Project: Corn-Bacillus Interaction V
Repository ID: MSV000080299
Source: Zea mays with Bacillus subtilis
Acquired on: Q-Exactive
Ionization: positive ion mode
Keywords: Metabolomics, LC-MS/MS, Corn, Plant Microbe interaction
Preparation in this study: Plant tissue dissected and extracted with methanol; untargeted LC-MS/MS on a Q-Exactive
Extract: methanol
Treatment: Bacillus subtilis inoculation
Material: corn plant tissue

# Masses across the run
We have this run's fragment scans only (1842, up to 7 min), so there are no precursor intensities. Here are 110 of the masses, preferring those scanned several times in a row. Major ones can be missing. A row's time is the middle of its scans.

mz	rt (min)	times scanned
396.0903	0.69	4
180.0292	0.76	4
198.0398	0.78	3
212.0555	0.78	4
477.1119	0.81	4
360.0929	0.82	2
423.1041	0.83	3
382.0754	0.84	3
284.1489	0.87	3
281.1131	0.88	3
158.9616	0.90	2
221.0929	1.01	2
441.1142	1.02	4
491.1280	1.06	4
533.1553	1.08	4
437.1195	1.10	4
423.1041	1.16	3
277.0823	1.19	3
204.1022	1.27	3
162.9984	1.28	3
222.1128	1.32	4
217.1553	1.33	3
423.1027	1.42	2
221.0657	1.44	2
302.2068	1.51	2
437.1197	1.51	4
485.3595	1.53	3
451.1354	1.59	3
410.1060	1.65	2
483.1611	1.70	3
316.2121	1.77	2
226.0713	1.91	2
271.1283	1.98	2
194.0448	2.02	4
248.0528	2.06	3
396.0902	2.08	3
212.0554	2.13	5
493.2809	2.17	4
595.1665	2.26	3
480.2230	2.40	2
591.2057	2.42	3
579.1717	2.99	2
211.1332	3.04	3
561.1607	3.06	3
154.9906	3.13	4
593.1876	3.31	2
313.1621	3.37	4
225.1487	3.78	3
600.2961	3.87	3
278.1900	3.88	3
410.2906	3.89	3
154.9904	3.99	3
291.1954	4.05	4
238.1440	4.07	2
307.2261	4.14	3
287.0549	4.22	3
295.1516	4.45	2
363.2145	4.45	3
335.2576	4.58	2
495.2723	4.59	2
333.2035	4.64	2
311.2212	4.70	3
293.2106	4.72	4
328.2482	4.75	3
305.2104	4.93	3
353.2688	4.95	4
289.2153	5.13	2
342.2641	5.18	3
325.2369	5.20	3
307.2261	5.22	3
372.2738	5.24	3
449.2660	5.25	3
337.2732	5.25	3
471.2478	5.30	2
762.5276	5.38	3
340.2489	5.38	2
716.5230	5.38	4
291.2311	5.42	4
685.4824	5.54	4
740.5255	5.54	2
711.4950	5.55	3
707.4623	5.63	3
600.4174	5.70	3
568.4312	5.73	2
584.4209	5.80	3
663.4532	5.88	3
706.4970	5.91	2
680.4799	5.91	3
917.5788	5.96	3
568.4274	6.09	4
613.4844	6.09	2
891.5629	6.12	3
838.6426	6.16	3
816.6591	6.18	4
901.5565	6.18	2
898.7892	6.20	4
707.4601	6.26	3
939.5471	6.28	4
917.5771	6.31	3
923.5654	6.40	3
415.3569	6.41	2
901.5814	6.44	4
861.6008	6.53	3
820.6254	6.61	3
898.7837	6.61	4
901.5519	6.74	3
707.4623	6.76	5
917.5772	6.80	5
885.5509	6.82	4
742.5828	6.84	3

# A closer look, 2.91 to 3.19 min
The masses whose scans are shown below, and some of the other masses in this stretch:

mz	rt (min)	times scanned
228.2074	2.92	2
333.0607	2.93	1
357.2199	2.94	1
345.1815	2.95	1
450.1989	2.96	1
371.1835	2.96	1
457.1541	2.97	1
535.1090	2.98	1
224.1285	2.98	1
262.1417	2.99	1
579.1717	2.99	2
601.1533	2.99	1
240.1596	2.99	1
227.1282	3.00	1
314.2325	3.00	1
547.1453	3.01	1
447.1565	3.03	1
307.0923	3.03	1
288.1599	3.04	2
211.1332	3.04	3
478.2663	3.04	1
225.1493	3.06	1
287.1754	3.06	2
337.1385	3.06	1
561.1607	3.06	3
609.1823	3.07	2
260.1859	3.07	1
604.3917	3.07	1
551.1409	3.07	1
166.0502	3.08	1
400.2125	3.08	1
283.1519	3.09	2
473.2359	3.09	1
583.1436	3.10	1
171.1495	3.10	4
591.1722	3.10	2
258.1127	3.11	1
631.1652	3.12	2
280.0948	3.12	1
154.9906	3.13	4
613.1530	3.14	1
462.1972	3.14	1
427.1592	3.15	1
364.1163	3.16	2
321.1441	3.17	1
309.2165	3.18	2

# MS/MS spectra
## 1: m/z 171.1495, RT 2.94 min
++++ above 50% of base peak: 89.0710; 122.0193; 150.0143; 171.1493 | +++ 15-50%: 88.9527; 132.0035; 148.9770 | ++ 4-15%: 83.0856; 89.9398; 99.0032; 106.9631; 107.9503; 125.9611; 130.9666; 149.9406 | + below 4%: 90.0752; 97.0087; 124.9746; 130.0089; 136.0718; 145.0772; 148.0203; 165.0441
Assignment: Best ion formula, uncertain: C9H19N2O+. This spectrum alone may not be enough to confirm it. Some main peaks are unassigned, so the spectrum may be mixed.

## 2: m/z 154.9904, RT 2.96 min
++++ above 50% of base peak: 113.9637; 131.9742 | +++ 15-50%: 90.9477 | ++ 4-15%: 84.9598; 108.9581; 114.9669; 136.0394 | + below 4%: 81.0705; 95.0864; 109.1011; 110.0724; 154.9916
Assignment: Likely inorganic or metal-containing ion.

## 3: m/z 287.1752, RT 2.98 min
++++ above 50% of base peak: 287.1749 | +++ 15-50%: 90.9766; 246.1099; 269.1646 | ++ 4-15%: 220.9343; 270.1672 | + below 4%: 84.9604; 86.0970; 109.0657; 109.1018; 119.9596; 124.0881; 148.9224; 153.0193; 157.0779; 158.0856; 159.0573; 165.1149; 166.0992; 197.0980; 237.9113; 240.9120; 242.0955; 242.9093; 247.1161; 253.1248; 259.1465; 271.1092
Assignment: Best ion formula, uncertain: C17H23N2O2+.

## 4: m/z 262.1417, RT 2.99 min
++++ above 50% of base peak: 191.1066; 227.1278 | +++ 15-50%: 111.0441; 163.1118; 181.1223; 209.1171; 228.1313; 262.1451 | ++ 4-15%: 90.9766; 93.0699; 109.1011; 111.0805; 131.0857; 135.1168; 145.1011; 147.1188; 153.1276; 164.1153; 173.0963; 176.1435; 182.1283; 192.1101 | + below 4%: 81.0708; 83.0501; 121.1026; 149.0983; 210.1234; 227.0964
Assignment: Ion formula C13H21NNaO3+; adduct and structure open. This ion alone may not settle the call.
Assigned peaks:
  93.0699 C7H9+
  109.1011 C8H13+
  111.0441 C6H7O2+
  111.0805 C7H11O+
  131.0857 C10H11+
  135.1168 C10H15+
  145.1011 C11H13+
  153.1276 C10H17O+
  163.1118 C11H15O+
  173.0963 C12H13O+
  176.1435 C12H18N+
  181.1223 C11H17O2+
  191.1066 C12H15O2+
  209.1171 C12H17O3+

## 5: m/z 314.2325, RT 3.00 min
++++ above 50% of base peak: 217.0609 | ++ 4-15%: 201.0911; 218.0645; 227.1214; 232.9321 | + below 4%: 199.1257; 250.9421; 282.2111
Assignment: Best ion formula, uncertain: C17H32NO4+. A better scan would help confirm this. Some main peaks are unassigned, so the spectrum may be mixed.

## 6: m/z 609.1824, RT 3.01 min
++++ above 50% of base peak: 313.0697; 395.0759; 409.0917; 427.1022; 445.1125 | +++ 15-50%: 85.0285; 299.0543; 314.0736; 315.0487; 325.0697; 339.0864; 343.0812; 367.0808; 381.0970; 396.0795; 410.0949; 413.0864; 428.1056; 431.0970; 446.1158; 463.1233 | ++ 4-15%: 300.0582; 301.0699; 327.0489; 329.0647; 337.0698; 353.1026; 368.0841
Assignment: Likely formula C28H32O15 ([M+H]+, ion C28H33O15+).
Assigned peaks:
  85.0285 C4H5O2+
  299.0543 C16H11O6+
  301.0699 C16H13O6+
  313.0697 C17H13O6+
  315.0487 C16H11O7+
  325.0697 C18H13O6+
  327.0489 C17H11O7+
  329.0647 C17H13O7+
  337.0698 C19H13O6+
  339.0864 C19H15O6+
  343.0812 C18H15O7+
  353.1026 C20H17O6+
  367.0808 C20H15O7+
  381.0970 C21H17O7+
  413.0864 C21H17O9+
  427.1022 C22H19O9+
  431.0970 C21H19O10+
  445.1125 C22H21O10+
  463.1233 C22H23O11+

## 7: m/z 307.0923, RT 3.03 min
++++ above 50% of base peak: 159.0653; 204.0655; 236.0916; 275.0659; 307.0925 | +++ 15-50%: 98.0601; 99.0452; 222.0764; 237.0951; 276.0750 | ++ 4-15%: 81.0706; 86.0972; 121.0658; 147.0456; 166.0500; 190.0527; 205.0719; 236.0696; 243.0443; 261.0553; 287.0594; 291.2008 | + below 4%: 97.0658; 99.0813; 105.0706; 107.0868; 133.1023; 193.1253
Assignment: Neutral losses: CH4O to 275.0659. Candidate ion formulas, none certain: C14H15N2O6+ 0.51. The first would be C14H14N2O6 as [M+H]+. If C14H15N2O6+: fragments: 275.0659 C13H11N2O5+, 236.0916 C12H14NO4+, 222.0764 C11H12NO4+, 204.0655 C11H10NO3+, 166.0500 C8H8NO3+, 159.0653 C7H11O4+, 121.0658 C8H9O+, 98.0601 C5H8NO+, 81.0706 C6H9+.

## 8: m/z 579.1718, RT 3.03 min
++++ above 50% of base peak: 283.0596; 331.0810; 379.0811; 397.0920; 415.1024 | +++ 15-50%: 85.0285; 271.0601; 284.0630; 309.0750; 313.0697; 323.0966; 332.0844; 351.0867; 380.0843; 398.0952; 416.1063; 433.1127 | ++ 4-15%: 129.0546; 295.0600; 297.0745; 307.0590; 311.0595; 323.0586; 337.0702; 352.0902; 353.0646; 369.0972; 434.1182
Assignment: Ion formula C27H31O14+; adduct and structure open. This ion alone may not settle the call.
Assigned peaks:
  85.0285 C4H5O2+
  129.0546 C6H9O3+
  271.0601 C15H11O5+
  283.0596 C16H11O5+
  295.0600 C17H11O5+
  297.0745 C17H13O5+
  307.0590 C18H11O5+
  309.0750 C18H13O5+
  311.0595 C10H15O11+
  313.0697 C17H13O6+
  323.0966 C12H19O10+
  331.0810 C17H15O7+
  337.0702 C19H13O6+
  351.0867 C20H15O6+
  353.0646 C19H13O7+
  369.0972 C20H17O7+
  397.0920 C21H17O8+
  415.1024 C21H19O9+
  433.1127 C21H21O10+

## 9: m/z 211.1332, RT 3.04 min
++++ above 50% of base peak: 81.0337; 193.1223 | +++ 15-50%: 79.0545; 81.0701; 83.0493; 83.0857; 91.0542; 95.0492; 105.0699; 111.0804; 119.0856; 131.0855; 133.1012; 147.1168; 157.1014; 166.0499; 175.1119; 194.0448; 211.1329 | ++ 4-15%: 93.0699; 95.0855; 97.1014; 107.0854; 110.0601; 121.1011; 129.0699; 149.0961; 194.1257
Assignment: Ion formula C12H19O3+; adduct and structure open.
Assigned peaks:
  79.0545 C6H7+
  81.0337 C5H5O+
  81.0701 C6H9+
  83.0493 C5H7O+
  83.0857 C6H11+
  91.0542 C7H7+
  93.0699 C7H9+
  95.0492 C6H7O+
  95.0855 C7H11+
  97.1014 C7H13+
  105.0699 C8H9+
  107.0854 C8H11+
  111.0804 C7H11O+
  119.0856 C9H11+
  121.1011 C9H13+
  129.0699 C10H9+
  131.0855 C10H11+
  133.1012 C10H13+
  147.1168 C11H15+
  149.0961 C10H13O+
  157.1014 C12H13+
  175.1119 C12H15O+
  193.1223 C12H17O2+
  211.1329 C12H19O3+ precursor

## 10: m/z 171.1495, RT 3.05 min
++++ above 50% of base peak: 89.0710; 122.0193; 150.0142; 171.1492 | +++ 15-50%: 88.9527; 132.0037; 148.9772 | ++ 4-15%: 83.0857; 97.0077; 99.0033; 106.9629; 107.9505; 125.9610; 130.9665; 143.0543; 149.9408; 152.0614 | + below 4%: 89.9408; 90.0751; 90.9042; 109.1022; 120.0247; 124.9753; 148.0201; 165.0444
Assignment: Best ion formula, uncertain: C9H19N2O+. This spectrum alone may not be enough to confirm it. Some main peaks are unassigned, so the spectrum may be mixed.

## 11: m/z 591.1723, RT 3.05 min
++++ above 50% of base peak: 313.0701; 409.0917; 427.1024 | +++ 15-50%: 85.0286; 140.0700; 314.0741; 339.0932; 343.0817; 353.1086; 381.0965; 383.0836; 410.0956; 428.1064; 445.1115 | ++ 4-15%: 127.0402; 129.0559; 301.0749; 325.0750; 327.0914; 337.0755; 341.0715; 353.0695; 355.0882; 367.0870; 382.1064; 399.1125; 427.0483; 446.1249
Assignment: Elutes with scan 6, and the two masses fit one molecule, C28H32O15, as [M+H]+ there and [M+H-H2O]+ here. The ion is then C28H31O14+.
Assigned peaks:
  85.0286 C4H5O2+
  301.0749 C9H17O11+
  313.0701 C17H13O6+
  325.0750 C11H17O11+
  327.0914 C11H19O11+
  337.0755 C12H17O11+
  339.0932 C12H19O11+
  341.0715 C11H17O12+
  343.0817 C18H15O7+
  353.0695 C12H17O12+
  353.1086 C13H21O11+
  355.0882 C12H19O12+
  367.0870 C13H19O12+
  381.0965 C21H17O7+
  383.0836 C13H19O13+
  399.1125 C14H23O13+
  409.0917 C22H17O8+
  427.0483 C17H15O13+
  427.1024 C22H19O9+
  445.1115 C22H21O10+
Candidates for C28H30O14 [M+H]+, with the chance of each:
  COc1cc(-c2cc(=O)c3c(O)c(C4OC(C)C(O)C(=O)C4OC4OC(C)C(O)C(O)C4O)c(O)cc3o2)ccc1O (in silico) (13%)
  none of these (87%)

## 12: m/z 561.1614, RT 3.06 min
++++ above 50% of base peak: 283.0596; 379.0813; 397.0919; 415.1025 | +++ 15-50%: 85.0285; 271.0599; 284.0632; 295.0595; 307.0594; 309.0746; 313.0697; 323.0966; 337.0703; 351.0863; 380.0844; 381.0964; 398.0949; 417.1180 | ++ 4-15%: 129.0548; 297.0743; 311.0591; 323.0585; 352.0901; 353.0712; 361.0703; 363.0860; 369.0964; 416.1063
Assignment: [M+H]+ of C27H28O13: cassiaoccidentalin A, CC1OC(c2c(O)cc3oc(-c4ccc(O)cc4)cc(=O)c3c2O)C(OC2OC(C)C(O)C(O)C2O)C(=O)C1O, or an isomer much like it. Class: Flavonoids.
Assigned peaks:
  85.0285 C4H5O2+
  129.0548 C6H9O3+
  271.0599 C15H11O5+
  283.0596 C16H11O5+
  295.0595 C17H11O5+
  297.0743 C17H13O5+
  307.0594 C18H11O5+
  309.0746 C18H13O5+
  311.0591 C10H15O11+
  313.0697 C17H13O6+
  323.0966 C12H19O10+
  337.0703 C19H13O6+
  351.0863 C20H15O6+
  353.0712 C12H17O12+
  363.0860 C21H15O6+
  369.0964 C20H17O7+
  379.0813 C21H15O7+
  381.0964 C21H17O7+
  397.0919 C21H17O8+
  415.1025 C21H19O9+
  417.1180 C21H21O9+
Candidates for C27H28O13 [M+H]+, with the chance of each:
  cassiaoccidentalin A, CC1OC(c2c(O)cc3oc(-c4ccc(O)cc4)cc(=O)c3c2O)C(OC2OC(C)C(O)C(O)C2O)C(=O)C1O (17%)
  CC1OC(c2c(O)cc(O)c3c(=O)cc(-c4ccc(O)cc4)oc23)C(OC2OC(C)C(O)C(O)C2O)C(=O)C1O (4%)
  none of these (79%)

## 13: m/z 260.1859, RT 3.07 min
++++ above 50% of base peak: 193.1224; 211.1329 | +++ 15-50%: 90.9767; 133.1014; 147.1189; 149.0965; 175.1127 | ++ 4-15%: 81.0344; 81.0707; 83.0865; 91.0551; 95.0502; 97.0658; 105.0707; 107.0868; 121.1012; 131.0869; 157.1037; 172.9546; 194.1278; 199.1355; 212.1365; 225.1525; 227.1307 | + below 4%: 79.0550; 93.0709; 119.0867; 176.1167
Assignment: Likely formula C13H22O4 ([M+NH4]+, ion C13H26NO4+).
Assigned peaks:
  81.0344 C5H5O+
  81.0707 C6H9+
  83.0865 C6H11+
  91.0551 C7H7+
  97.0658 C6H9O+
  105.0707 C8H9+
  121.1012 C9H13+
  133.1014 C10H13+
  149.0965 C10H13O+
  175.1127 C12H15O+
  193.1224 C12H17O2+
  211.1329 C12H19O3+

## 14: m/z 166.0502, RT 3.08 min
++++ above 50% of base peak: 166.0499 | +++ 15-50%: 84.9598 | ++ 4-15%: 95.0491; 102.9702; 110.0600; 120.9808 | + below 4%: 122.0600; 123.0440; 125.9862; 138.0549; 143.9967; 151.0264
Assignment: Probably not a sample metabolite as such: calcium adduct ion, CaC2H12N3O3+.

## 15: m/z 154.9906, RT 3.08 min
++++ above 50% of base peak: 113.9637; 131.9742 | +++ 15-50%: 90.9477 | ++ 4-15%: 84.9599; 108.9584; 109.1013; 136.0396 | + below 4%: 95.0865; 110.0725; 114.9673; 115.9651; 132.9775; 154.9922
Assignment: Likely inorganic or metal-containing ion.

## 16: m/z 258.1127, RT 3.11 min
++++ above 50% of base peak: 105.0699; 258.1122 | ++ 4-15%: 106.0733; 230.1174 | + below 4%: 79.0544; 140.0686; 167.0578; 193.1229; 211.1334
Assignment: Ion formula C15H16NO3+; adduct and structure open.
Assigned peaks:
  105.0699 C8H9+
  230.1174 C14H16NO2+
  258.1122 C15H16NO3+ precursor

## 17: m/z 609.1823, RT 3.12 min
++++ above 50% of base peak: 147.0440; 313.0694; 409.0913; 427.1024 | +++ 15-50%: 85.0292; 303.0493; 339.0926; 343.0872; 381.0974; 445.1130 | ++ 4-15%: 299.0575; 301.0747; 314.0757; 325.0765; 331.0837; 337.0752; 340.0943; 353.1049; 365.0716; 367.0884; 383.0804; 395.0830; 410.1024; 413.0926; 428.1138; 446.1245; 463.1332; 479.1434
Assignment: Likely formula C28H32O15 ([M+H]+, ion C28H33O15+).
Assigned peaks:
  85.0292 C4H5O2+
  147.0440 C9H7O2+
  301.0747 C9H17O11+
  303.0493 C15H11O7+
  313.0694 C17H13O6+
  325.0765 C11H17O11+
  337.0752 C12H17O11+
  339.0926 C12H19O11+
  343.0872 C11H19O12+
  365.0716 C13H17O12+
  367.0884 C13H19O12+
  381.0974 C21H17O7+
  383.0804 C13H19O13+
  395.0830 C14H19O13+
  413.0926 C14H21O14+
  427.1024 C22H19O9+
  428.1138 C15H24O14+•
  445.1130 C22H21O10+

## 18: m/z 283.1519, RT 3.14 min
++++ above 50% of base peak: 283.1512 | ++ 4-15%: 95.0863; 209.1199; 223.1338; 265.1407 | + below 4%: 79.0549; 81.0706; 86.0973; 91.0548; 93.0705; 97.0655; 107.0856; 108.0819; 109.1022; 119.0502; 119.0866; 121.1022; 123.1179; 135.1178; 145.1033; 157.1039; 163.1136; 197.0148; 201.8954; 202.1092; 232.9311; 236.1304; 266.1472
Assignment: Likely formula C13H24O5 ([M+Na]+, ion C13H24NaO5+).
Assigned peaks:
  79.0549 C6H7+
  81.0706 C6H9+
  91.0548 C7H7+
  93.0705 C7H9+
  95.0863 C7H11+
  97.0655 C6H9O+
  107.0856 C8H11+
  109.1022 C8H13+
  119.0502 C8H7O+
  135.1178 C10H15+
  223.1338 C13H19O3+
  265.1407 C13H22NaO4+
  283.1512 C13H24NaO5+ precursor

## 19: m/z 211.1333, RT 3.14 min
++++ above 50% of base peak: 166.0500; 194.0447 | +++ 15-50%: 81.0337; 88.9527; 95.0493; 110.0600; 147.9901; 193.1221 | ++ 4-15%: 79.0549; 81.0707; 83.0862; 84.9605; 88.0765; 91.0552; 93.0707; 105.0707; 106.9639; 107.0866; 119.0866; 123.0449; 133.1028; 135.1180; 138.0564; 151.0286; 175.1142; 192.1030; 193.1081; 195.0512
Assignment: Ion formula C12H19O3+; adduct and structure open. A better scan would help confirm this. Some main peaks are unassigned, so the spectrum may be mixed.

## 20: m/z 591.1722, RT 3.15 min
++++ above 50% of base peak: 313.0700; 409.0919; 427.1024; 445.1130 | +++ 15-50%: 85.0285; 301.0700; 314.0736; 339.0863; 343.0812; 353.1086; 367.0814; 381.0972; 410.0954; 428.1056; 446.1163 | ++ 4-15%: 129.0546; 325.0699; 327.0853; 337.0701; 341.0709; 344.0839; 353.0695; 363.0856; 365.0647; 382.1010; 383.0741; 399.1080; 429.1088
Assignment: Comes out with scan 6, and together they fit one molecule, C28H32O15, as [M+H]+ there and [M+H-H2O]+ here. So this ion is probably C28H31O14+.
Assigned peaks:
  85.0285 C4H5O2+
  129.0546 C6H9O3+
  301.0700 C16H13O6+
  313.0700 C17H13O6+
  325.0699 C18H13O6+
  327.0853 C18H15O6+
  337.0701 C19H13O6+
  339.0863 C19H15O6+
  341.0709 C11H17O12+
  343.0812 C18H15O7+
  353.0695 C12H17O12+
  353.1086 C13H21O11+
  363.0856 C21H15O6+
  365.0647 C20H13O7+
  367.0814 C20H15O7+
  381.0972 C21H17O7+
  383.0741 C20H15O8+
  399.1080 C21H19O8+
  409.0919 C22H17O8+
  427.1024 C22H19O9+
  445.1130 C22H21O10+
Candidates for C28H30O14 [M+H]+, with the chance of each:
  COc1cc(-c2cc(=O)c3c(O)c(C4OC(C)C(O)C(=O)C4OC4OC(C)C(O)C(O)C4O)c(O)cc3o2)ccc1O (in silico) (13%)
  none of these (87%)

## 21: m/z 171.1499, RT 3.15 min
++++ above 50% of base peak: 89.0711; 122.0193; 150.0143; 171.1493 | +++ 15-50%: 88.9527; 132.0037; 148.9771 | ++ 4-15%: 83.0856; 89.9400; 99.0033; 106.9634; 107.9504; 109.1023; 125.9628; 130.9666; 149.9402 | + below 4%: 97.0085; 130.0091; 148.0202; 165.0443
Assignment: Best ion formula, uncertain: C9H19N2O+. This spectrum alone may not be enough to confirm it. Some main peaks are unassigned, so the spectrum may be mixed.

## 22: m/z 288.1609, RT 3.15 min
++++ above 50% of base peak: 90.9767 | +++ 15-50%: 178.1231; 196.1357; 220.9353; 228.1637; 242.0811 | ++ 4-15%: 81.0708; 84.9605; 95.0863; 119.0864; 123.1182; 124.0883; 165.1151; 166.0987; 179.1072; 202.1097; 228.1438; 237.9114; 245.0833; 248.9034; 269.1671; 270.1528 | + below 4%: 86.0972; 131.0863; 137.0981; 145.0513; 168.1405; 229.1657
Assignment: Best ion formula, uncertain: C17H22NO3+. A better scan would help confirm this. Some main peaks are unassigned, so the spectrum may be mixed.

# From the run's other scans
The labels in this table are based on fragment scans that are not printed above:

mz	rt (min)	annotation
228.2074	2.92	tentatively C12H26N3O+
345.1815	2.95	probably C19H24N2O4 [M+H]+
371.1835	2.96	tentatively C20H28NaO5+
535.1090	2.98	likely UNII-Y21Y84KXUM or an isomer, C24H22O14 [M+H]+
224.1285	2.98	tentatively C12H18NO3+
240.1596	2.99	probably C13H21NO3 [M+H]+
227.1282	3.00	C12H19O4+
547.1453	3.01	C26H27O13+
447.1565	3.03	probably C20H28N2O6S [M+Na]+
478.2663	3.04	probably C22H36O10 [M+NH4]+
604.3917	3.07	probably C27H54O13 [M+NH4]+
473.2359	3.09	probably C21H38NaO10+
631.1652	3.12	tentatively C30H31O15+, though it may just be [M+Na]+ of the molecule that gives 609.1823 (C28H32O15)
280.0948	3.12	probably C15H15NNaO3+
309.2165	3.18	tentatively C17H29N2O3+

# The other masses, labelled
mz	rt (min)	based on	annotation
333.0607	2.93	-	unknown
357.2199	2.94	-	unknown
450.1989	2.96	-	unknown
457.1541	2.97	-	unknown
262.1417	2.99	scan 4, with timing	probably [M+Na]+ of the molecule that gives 240.1596 (C13H21NO3)
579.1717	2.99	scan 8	probably C27H31O14+
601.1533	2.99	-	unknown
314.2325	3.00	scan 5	tentatively C17H32NO4+ (the spectrum may be mixed)
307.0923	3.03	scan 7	unknown
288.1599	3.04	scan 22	tentatively C17H22NO3+ (the spectrum may be mixed)
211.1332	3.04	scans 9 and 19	C12H19O3+
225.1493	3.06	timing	probably [M+H-H2O]+ of the molecule that gives 260.1859 (C13H22O4)
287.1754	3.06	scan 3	tentatively C17H23N2O2+
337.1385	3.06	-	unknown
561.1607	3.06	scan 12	cassiaoccidentalin A or an isomer, C27H28O13 [M+H]+
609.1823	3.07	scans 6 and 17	probably C28H32O15 [M+H]+
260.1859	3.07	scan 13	probably C13H22O4 [M+NH4]+
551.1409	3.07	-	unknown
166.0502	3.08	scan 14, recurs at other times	probably a calcium adduct ion (perhaps background, or a peak's tail)
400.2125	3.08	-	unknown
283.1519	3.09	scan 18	probably C13H24O5 [M+Na]+
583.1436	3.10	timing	probably [M+Na]+ of the molecule that gives 561.1607 (cassiaoccidentalin A or an isomer)
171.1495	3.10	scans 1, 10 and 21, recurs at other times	tentatively C9H19N2O+ (the spectrum may be mixed) (perhaps background, or a peak's tail)
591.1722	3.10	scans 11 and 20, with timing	probably [M+H-H2O]+ of the molecule that gives 609.1823 (C28H32O15)
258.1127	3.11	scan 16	C15H16NO3+
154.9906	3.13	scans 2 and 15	probably an inorganic or metal-containing ion
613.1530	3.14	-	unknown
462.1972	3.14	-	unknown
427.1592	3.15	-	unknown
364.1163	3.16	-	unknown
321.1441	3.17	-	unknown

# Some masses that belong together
- At 2.99 min, 2 masses probably come from one molecule, C13H21NO3: 240.1596 [M+H]+ and 262.1417 [M+Na]+.
- At 3.06 min, 2 masses probably come from one molecule, cassiaoccidentalin A or an isomer (C27H28O13): 561.1607 [M+H]+ and 583.1436 [M+Na]+.
- At 3.07 min, 2 masses probably come from one molecule, C28H32O15: 609.1823 [M+H]+ and 591.1722 [M+H-H2O]+.
- At 3.07 min, 2 masses probably come from one molecule, C13H22O4: 260.1859 [M+NH4]+ and 225.1493 [M+H-H2O]+.